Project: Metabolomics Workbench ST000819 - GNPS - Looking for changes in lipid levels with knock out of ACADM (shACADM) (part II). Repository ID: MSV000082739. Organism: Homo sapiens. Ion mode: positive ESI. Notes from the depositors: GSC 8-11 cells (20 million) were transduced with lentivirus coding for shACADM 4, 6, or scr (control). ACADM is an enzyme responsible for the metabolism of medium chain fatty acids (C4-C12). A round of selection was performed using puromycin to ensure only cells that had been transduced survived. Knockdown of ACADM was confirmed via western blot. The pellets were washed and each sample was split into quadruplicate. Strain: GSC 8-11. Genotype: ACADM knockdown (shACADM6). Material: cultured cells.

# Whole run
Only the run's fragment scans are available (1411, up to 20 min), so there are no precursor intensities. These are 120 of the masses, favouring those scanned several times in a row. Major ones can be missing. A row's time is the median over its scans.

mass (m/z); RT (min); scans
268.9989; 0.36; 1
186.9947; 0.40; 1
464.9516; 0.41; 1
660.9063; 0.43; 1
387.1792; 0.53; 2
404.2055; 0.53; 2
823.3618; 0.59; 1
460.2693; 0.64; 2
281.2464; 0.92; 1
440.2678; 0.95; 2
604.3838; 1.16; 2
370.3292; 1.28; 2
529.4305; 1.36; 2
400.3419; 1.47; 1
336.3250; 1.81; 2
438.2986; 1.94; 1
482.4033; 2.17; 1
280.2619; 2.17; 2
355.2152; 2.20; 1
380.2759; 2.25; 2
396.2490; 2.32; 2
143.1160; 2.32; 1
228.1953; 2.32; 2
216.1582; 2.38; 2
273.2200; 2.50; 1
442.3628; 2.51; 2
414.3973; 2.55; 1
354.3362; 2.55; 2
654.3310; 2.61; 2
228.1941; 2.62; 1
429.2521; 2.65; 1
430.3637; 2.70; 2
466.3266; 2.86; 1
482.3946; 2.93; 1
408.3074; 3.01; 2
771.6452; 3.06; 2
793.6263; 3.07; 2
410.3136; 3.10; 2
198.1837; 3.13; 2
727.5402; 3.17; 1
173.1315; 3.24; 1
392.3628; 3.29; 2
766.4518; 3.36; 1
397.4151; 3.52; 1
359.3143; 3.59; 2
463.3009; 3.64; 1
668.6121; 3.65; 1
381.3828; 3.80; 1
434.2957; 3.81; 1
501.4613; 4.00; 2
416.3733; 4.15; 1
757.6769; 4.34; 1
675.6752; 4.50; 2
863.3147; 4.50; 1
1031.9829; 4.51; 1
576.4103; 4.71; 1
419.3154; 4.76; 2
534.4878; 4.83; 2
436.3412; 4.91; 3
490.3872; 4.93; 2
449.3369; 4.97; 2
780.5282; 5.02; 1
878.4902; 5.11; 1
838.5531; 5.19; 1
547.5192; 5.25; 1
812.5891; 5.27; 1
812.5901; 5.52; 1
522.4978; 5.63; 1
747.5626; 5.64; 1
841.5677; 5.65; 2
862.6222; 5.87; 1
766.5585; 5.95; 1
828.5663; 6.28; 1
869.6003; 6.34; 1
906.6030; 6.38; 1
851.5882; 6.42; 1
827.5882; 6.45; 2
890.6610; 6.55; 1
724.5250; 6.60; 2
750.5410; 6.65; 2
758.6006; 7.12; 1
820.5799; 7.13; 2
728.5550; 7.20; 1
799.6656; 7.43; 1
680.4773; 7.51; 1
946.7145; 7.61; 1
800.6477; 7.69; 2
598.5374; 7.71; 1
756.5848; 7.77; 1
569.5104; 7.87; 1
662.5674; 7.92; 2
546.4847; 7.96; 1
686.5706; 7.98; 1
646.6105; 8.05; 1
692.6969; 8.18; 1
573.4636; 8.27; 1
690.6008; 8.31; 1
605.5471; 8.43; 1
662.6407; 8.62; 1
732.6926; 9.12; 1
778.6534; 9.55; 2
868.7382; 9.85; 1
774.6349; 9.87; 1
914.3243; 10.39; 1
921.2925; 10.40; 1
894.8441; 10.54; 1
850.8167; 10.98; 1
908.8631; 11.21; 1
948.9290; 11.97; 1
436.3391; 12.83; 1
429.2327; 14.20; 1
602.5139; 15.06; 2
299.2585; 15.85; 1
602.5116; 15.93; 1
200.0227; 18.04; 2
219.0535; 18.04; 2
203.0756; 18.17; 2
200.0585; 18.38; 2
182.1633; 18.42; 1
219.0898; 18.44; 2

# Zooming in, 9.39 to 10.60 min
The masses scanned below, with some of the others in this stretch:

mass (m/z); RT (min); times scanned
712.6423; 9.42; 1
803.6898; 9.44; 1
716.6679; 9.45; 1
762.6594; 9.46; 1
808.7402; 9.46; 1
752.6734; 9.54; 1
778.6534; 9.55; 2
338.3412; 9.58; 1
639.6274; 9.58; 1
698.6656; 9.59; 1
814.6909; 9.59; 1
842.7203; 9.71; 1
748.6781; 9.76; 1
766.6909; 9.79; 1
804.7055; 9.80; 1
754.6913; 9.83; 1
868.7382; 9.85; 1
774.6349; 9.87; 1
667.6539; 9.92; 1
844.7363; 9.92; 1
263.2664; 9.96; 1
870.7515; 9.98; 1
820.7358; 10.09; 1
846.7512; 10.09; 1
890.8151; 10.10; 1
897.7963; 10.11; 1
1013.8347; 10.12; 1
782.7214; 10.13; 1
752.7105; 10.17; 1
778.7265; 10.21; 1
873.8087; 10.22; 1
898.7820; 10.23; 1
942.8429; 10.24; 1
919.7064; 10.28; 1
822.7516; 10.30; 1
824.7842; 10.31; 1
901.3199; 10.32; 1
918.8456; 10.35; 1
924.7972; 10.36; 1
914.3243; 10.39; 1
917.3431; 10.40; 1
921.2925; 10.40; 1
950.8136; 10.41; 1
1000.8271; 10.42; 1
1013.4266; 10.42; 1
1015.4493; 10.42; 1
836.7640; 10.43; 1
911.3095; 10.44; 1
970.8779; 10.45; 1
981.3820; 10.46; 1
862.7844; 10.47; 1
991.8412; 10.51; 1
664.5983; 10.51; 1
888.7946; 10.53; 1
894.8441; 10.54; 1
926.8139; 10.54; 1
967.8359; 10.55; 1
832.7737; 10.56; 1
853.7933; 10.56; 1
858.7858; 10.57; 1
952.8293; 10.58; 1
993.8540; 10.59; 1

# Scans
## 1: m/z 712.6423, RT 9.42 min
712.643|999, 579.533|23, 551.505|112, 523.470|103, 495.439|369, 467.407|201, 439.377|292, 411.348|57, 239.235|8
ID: Level 3: TG 40:0 | C43H82O6 | [M+NH4]+. Only the total of carbons and double bonds is known.
Peak formulas, by exact mass: 411.348: C25H47O4+ | 439.377: C27H51O4+ | 467.407: C29H55O4+ | 495.439: C31H59O4+ | 523.470: C33H63O4+ | 551.505: C35H67O4+ | 579.533: C37H71O4+ | 712.643: precursor

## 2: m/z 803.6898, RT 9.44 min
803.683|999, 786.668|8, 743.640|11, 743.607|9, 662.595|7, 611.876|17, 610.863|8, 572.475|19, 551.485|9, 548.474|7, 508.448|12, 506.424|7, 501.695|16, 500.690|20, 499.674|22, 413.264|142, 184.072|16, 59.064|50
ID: Tentative composition C49H91N2O6+. Another ion of the same compound would help confirm this. (p = 0.66).
Peak formulas, by exact mass: 413.264: C21H37N2O6+ | 803.683: precursor

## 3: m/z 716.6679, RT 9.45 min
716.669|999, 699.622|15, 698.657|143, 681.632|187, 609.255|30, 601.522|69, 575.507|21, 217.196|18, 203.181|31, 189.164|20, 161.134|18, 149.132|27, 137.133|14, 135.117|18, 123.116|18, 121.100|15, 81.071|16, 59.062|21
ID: Mass differences fit H2O to 698.657, H2O + NH3 to 681.632. Tentative formulas, best first: C50H86NO+ 0.89. If C50H86NO+: peaks explained: 698.657 C50H84N+, 681.632 C50H81+, 217.196 C16H25+, 189.164 C14H21+, 149.132 C11H17+, 137.133 C10H17+, 135.117 C10H15+, 123.116 C9H15+, 121.100 C9H13+, 81.071 C6H9+.

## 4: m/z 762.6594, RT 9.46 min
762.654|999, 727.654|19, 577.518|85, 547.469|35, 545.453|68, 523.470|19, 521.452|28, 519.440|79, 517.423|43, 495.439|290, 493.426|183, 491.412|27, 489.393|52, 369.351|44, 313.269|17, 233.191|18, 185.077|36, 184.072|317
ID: Lipid: TG 44:3 (C47H84O6, [M+NH4]+). Sum composition; the individual chains are not resolved.
Peak formulas, by exact mass: 233.191: C16H25O+ | 369.351: C27H45+ | 489.393: C31H53O4+ | 491.412: C31H55O4+ | 493.426: C31H57O4+ | 495.439: C31H59O4+ | 517.423: C33H57O4+ | 519.440: C33H59O4+ | 521.452: C33H61O4+ | 523.470: C33H63O4+ | 545.453: C35H61O4+ | 547.469: C35H63O4+ | 577.518: C37H69O4+ | 762.654: precursor

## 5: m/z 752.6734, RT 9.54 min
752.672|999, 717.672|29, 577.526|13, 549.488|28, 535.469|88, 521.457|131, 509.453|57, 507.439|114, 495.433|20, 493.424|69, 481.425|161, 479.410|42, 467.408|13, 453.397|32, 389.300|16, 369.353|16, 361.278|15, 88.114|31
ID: Tentative composition C46H90NO6+. This scan alone may not settle the call. (p = 0.84).
Peak formulas, by exact mass: 369.353: C27H45+ | 453.397: C28H53O4+ | 467.408: C29H55O4+ | 479.410: C30H55O4+ | 481.425: C30H57O4+ | 493.424: C31H57O4+ | 507.439: C32H59O4+ | 509.453: C32H61O4+ | 521.457: C33H61O4+ | 535.469: C34H63O4+ | 549.488: C35H65O4+ | 752.672: precursor

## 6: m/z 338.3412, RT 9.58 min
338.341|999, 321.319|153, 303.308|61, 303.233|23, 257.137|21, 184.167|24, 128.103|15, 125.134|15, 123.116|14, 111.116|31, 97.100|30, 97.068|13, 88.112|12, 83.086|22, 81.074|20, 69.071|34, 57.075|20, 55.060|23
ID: Ion formula C22H44NO+; adduct and structure open.

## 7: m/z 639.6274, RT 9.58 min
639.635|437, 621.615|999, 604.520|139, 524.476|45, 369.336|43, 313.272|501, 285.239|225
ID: Ion formula C41H83O4+; adduct and structure open. (p = 0.94). Likely class: Glycerolipids.
Peak formulas, by exact mass: 313.272: C19H37O3+ | 369.336: C23H45O3+ | 621.615: C41H81O3+ | 639.635: precursor

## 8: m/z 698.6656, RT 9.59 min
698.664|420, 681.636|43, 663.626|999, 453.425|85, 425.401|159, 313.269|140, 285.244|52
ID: Tentative composition C43H88NO5+.
Peak formulas, by exact mass: 285.244: C17H33O3+ | 425.401: C27H53O3+ | 663.626: C43H83O4+ | 681.636: C43H85O5+ | 698.664: precursor

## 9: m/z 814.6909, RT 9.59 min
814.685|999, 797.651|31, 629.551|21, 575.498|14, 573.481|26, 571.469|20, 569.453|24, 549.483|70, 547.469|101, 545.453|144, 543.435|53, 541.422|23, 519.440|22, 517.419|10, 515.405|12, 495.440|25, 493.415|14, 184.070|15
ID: Ion formula C51H92NO6+; adduct and structure open. (p = 0.99). Likely class: Glycerolipids.
Peak formulas, by exact mass: 495.440: C31H59O4+ | 519.440: C33H59O4+ | 541.422: C35H57O4+ | 545.453: C35H61O4+ | 547.469: C35H63O4+ | 549.483: C35H65O4+ | 569.453: C37H61O4+ | 571.469: C37H63O4+ | 629.551: C41H73O4+ | 814.685: precursor

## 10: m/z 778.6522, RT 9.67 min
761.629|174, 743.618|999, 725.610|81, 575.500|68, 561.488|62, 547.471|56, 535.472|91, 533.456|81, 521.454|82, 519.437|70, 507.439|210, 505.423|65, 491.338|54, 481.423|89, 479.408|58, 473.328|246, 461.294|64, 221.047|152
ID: Mass differences fit NH3 to 761.629, H2O + NH3 to 743.618.

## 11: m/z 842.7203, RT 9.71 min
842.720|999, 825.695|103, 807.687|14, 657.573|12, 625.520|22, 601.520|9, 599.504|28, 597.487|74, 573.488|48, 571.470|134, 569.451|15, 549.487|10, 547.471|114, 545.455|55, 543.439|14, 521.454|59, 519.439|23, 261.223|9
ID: triacylglycerol; TG 50:5; C53H92O6; [M+NH4]+. Only the total of carbons and double bonds is known.
Peak formulas, by exact mass: 261.223: C18H29O+ | 519.439: C33H59O4+ | 521.454: C33H61O4+ | 543.439: C35H59O4+ | 545.455: C35H61O4+ | 547.471: C35H63O4+ | 549.487: C35H65O4+ | 571.470: C37H63O4+ | 573.488: C37H65O4+ | 597.487: C39H65O4+ | 599.504: C39H67O4+ | 601.520: C39H69O4+ | 625.520: C41H69O4+ | 807.687: C53H91O5+ | 825.695: C53H93O6+ | 842.720: precursor

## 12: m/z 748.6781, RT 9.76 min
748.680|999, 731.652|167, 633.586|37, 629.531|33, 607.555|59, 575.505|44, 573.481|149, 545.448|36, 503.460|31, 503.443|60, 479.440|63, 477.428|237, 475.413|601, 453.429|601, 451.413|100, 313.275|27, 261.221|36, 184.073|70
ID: Likely formula C47H86O5 ([M+NH4]+, ion C47H90NO5+). (p = 0.90). Likely class: Glycerolipids.
Peak formulas, by exact mass: 261.221: C18H29O+ | 313.275: C19H37O3+ | 451.413: C29H55O3+ | 453.429: C29H57O3+ | 475.413: C31H55O3+ | 477.428: C31H57O3+ | 503.443: C33H59O3+ | 575.505: C37H67O4+ | 731.652: C47H87O5+ | 748.680: precursor

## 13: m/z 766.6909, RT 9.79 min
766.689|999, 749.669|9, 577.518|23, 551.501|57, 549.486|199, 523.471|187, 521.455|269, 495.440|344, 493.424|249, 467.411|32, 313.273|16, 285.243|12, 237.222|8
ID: Level 3: TG 44:1 | C47H88O6 | [M+NH4]+. Only the total of carbons and double bonds is known.
Peak formulas, by exact mass: 313.273: C19H37O3+ | 467.411: C29H55O4+ | 493.424: C31H57O4+ | 495.440: C31H59O4+ | 521.455: C33H61O4+ | 523.471: C33H63O4+ | 549.486: C35H65O4+ | 551.501: C35H67O4+ | 577.518: C37H69O4+ | 766.689: precursor

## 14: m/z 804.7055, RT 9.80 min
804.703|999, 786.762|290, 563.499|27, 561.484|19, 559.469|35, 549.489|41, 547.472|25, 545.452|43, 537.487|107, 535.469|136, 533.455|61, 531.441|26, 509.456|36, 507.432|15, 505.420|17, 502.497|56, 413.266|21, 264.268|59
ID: Ion formula C50H94NO6+; adduct and structure open. (p = 0.98).
Peak formulas, by exact mass: 264.268: C18H34N+ | 413.266: C26H37O4+ | 502.497: C34H64NO+ | 509.456: C32H61O4+ | 531.441: C34H59O4+ | 533.455: C34H61O4+ | 535.469: C34H63O4+ | 537.487: C34H65O4+ | 545.452: C35H61O4+ | 547.472: C35H63O4+ | 549.489: C35H65O4+ | 559.469: C36H63O4+ | 561.484: C36H65O4+ | 563.499: C36H67O4+ | 804.703: precursor

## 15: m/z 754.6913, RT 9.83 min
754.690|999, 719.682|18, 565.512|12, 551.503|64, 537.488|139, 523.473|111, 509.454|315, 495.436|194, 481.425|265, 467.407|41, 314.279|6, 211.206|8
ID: Lipid: TG 43:0 (C46H88O6, [M+NH4]+). Only the total of carbons and double bonds is known.
Peak formulas, by exact mass: 467.407: C29H55O4+ | 481.425: C30H57O4+ | 509.454: C32H61O4+ | 523.473: C33H63O4+ | 537.488: C34H65O4+ | 551.503: C35H67O4+ | 754.690: precursor

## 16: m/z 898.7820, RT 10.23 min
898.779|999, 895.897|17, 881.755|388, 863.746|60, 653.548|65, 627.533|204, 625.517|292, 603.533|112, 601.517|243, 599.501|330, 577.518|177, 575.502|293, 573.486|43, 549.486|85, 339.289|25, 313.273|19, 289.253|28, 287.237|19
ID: Level 3: TG 54:5 | C57H100O6 | [M+NH4]+.
Peak formulas, by exact mass: 287.237: C20H31O+ | 289.253: C20H33O+ | 313.273: C19H37O3+ | 339.289: C21H39O3+ | 549.486: C35H65O4+ | 573.486: C37H65O4+ | 575.502: C37H67O4+ | 577.518: C37H69O4+ | 599.501: C39H67O4+ | 601.517: C39H69O4+ | 603.533: C39H71O4+ | 625.517: C41H69O4+ | 627.533: C41H71O4+ | 653.548: C43H73O4+ | 863.746: C57H99O5+ | 881.755: C57H101O6+ | 898.779: precursor

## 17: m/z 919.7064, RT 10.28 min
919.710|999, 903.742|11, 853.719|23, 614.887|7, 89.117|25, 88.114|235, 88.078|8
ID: Appears at about the same time as scan 16, and the two masses fit one molecule, C57H100O6, as [M+NH4]+ there and [M+K]+ here. That would make the ion C57H100KO6+.

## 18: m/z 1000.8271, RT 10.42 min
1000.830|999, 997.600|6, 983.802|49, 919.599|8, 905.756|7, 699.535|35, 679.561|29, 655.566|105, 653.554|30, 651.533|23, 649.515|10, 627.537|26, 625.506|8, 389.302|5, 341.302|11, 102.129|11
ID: Ion formula C65H110NO6+; adduct and structure open. (p = 0.99). Likely class: Glycerolipids.
Peak formulas, by exact mass: 389.302: C25H41O3+ | 649.515: C43H69O4+ | 651.533: C43H71O4+ | 655.566: C43H75O4+ | 679.561: C45H75O4+ | 699.535: C47H71O4+ | 905.756: C59H101O6+ | 983.802: C65H107O6+ | 1000.830: precursor

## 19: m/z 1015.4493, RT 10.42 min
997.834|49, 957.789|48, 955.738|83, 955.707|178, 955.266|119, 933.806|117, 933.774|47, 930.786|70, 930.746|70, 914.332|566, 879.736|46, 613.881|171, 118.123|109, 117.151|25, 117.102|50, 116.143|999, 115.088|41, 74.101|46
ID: By mass alone: 118.123 C6H16NO+, 116.143 C7H18N+.

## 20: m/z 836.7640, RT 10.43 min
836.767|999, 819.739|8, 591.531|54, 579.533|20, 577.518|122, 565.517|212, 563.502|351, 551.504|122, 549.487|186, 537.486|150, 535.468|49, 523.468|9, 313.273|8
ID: [M+NH4]+ of TG 49:1, C52H98O6 (rule-based lipid annotation). Sum composition; the individual chains are not resolved.
Peak formulas, by exact mass: 535.468: C34H63O4+ | 537.486: C34H65O4+ | 549.487: C35H65O4+ | 551.504: C35H67O4+ | 563.502: C36H67O4+ | 565.517: C36H69O4+ | 577.518: C37H69O4+ | 579.533: C37H71O4+ | 591.531: C38H71O4+ | 836.767: precursor

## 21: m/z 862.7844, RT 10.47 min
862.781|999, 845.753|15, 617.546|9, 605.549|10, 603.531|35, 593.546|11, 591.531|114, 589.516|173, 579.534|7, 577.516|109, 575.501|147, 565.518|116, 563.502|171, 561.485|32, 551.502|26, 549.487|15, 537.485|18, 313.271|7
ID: Level 3: TG 51:2 | C54H100O6 | [M+NH4]+. Sum composition; the individual chains are not resolved.
Peak formulas, by exact mass: 537.485: C34H65O4+ | 549.487: C35H65O4+ | 551.502: C35H67O4+ | 561.485: C36H65O4+ | 563.502: C36H67O4+ | 565.518: C36H69O4+ | 575.501: C37H67O4+ | 577.516: C37H69O4+ | 589.516: C38H69O4+ | 591.531: C38H71O4+ | 593.546: C38H73O4+ | 603.531: C39H71O4+ | 605.549: C39H73O4+ | 617.546: C40H73O4+ | 845.753: C54H101O6+ | 862.781: precursor

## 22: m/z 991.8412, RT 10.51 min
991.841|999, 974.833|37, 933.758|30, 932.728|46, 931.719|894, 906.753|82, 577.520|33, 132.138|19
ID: Tentative composition C63H111N2O6+. Another ion of the same compound would help confirm this.

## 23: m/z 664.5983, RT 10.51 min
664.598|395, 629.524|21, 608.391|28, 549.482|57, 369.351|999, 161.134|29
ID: CE 18:3, C45H74O2, [M+NH4]+; cholesteryl ester by its class-specific fragments. The chain is known only by its carbons and double bonds.
Peak formulas, by exact mass: 369.351: C27H45+ | 664.598: precursor

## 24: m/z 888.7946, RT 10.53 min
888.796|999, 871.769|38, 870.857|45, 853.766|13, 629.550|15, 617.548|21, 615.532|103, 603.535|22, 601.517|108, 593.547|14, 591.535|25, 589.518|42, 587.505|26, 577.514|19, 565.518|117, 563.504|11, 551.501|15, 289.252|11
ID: Lipid: TG 53:3 (C56H102O6, [M+NH4]+).
Peak formulas, by exact mass: 289.252: C20H33O+ | 551.501: C35H67O4+ | 563.504: C36H67O4+ | 565.518: C36H69O4+ | 577.514: C37H69O4+ | 587.505: C38H67O4+ | 589.518: C38H69O4+ | 591.535: C38H71O4+ | 593.547: C38H73O4+ | 601.517: C39H69O4+ | 603.535: C39H71O4+ | 615.532: C40H71O4+ | 617.548: C40H73O4+ | 629.550: C41H73O4+ | 853.766: C56H101O5+ | 871.769: C56H103O6+ | 888.796: precursor

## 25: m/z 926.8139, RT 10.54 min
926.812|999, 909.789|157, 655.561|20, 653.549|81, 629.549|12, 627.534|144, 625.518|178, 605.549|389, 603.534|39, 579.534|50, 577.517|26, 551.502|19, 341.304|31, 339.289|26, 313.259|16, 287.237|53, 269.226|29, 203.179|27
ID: [M+NH4]+ of TG 56:5, C59H104O6 (rule-based lipid annotation).
Peak formulas, by exact mass: 203.179: C15H23+ | 269.226: C20H29+ | 287.237: C20H31O+ | 339.289: C21H39O3+ | 341.304: C21H41O3+ | 551.502: C35H67O4+ | 577.517: C37H69O4+ | 579.534: C37H71O4+ | 603.534: C39H71O4+ | 605.549: C39H73O4+ | 625.518: C41H69O4+ | 627.534: C41H71O4+ | 653.549: C43H73O4+ | 655.561: C43H75O4+ | 909.789: C59H105O6+ | 926.812: precursor

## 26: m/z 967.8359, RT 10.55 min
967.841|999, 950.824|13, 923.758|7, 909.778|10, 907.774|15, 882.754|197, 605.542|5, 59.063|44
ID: Tentative composition C61H111N2O6+. Another ion of the same compound would help confirm this. (p = 0.84).
Peak formulas, by exact mass: 882.754: C56H100NO6+ | 907.774: C59H103O6+ | 967.841: precursor

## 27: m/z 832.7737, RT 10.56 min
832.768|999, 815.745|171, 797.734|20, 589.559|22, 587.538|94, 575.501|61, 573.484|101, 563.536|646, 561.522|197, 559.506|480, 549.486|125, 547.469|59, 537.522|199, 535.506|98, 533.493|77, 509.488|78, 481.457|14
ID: Tentative composition C53H102NO5+.
Peak formulas, by exact mass: 509.488: C33H65O3+ | 533.493: C35H65O3+ | 535.506: C35H67O3+ | 537.522: C35H69O3+ | 547.469: C35H63O4+ | 549.486: C35H65O4+ | 559.506: C37H67O3+ | 561.522: C37H69O3+ | 563.536: C37H71O3+ | 575.501: C37H67O4+ | 587.538: C39H71O3+ | 815.745: C53H99O5+ | 832.768: precursor

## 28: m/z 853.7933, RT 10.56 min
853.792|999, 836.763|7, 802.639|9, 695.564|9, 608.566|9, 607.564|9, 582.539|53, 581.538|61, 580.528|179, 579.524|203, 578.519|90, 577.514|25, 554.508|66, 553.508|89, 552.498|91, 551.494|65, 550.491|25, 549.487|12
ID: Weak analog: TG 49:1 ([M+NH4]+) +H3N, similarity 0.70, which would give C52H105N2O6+.

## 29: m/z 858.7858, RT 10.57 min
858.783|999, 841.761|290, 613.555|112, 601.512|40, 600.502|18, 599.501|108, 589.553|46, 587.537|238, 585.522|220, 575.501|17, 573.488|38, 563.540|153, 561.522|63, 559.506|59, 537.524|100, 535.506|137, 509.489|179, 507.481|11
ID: Likely formula C55H100O5 ([M+NH4]+, ion C55H104NO5+). (p = 0.88). Likely class: Glycerolipids.
Peak formulas, by exact mass: 509.489: C33H65O3+ | 535.506: C35H67O3+ | 537.524: C35H69O3+ | 559.506: C37H67O3+ | 561.522: C37H69O3+ | 563.540: C37H71O3+ | 573.488: C37H65O4+ | 575.501: C37H67O4+ | 585.522: C39H69O3+ | 587.537: C39H71O3+ | 589.553: C39H73O3+ | 613.555: C41H73O3+ | 841.761: C55H101O5+ | 858.783: precursor

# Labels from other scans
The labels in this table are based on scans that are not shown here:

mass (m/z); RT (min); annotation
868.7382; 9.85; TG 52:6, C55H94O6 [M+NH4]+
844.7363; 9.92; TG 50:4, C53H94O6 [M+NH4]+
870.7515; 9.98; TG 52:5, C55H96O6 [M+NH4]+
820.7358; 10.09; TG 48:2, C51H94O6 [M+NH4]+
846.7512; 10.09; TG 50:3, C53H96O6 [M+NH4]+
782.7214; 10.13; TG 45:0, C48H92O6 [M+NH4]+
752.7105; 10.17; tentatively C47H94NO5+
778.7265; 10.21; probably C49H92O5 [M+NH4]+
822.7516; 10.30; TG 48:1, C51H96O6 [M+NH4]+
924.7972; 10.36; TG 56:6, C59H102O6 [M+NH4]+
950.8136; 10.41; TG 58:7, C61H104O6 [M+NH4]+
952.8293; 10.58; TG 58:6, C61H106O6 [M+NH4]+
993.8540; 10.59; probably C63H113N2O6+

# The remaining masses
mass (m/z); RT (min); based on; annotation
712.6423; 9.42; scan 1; TG 40:0, C43H82O6 [M+NH4]+
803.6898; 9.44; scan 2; tentatively C49H91N2O6+
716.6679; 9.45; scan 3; unassigned
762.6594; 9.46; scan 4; TG 44:3, C47H84O6 [M+NH4]+
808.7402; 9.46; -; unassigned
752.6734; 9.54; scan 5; tentatively C46H90NO6+
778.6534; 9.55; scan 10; unassigned
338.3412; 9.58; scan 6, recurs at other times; probably C22H44NO+ (perhaps background, or a peak's tail)
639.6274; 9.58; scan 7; C41H83O4+
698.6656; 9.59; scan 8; tentatively C43H88NO5+
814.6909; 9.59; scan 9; C51H92NO6+
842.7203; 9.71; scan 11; TG 50:5, C53H92O6 [M+NH4]+
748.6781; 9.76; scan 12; probably C47H86O5 [M+NH4]+
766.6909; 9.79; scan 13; TG 44:1, C47H88O6 [M+NH4]+
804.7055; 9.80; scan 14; C50H94NO6+
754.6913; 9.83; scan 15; TG 43:0, C46H88O6 [M+NH4]+
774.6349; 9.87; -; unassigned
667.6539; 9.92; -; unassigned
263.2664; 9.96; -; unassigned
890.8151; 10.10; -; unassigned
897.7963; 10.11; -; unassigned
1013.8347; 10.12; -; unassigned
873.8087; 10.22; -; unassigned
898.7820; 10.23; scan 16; TG 54:5, C57H100O6 [M+NH4]+
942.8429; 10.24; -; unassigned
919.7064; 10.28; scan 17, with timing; probably [M+K]+ of the molecule that gives 898.7820 (TG 54:5)
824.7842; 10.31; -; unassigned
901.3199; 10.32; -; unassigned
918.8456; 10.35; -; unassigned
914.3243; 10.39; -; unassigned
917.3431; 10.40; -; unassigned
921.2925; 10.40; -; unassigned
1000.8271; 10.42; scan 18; C65H110NO6+
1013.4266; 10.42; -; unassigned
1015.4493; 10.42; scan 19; unassigned
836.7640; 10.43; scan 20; TG 49:1, C52H98O6 [M+NH4]+
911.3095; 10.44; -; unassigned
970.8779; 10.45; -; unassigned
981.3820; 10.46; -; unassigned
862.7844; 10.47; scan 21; TG 51:2, C54H100O6 [M+NH4]+
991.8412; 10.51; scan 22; tentatively C63H111N2O6+
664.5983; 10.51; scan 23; CE 18:3, C45H74O2 [M+NH4]+
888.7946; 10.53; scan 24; TG 53:3, C56H102O6 [M+NH4]+
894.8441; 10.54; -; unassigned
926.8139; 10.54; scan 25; TG 56:5, C59H104O6 [M+NH4]+
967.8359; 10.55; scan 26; tentatively C61H111N2O6+
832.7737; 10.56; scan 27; tentatively C53H102NO5+
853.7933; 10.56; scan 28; unassigned
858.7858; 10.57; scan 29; probably C55H100O5 [M+NH4]+

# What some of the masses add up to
- At 10.23 min, 2 masses probably come from one molecule, TG 54:5 (C57H100O6): 898.7820 [M+NH4]+ and 919.7064 [M+K]+.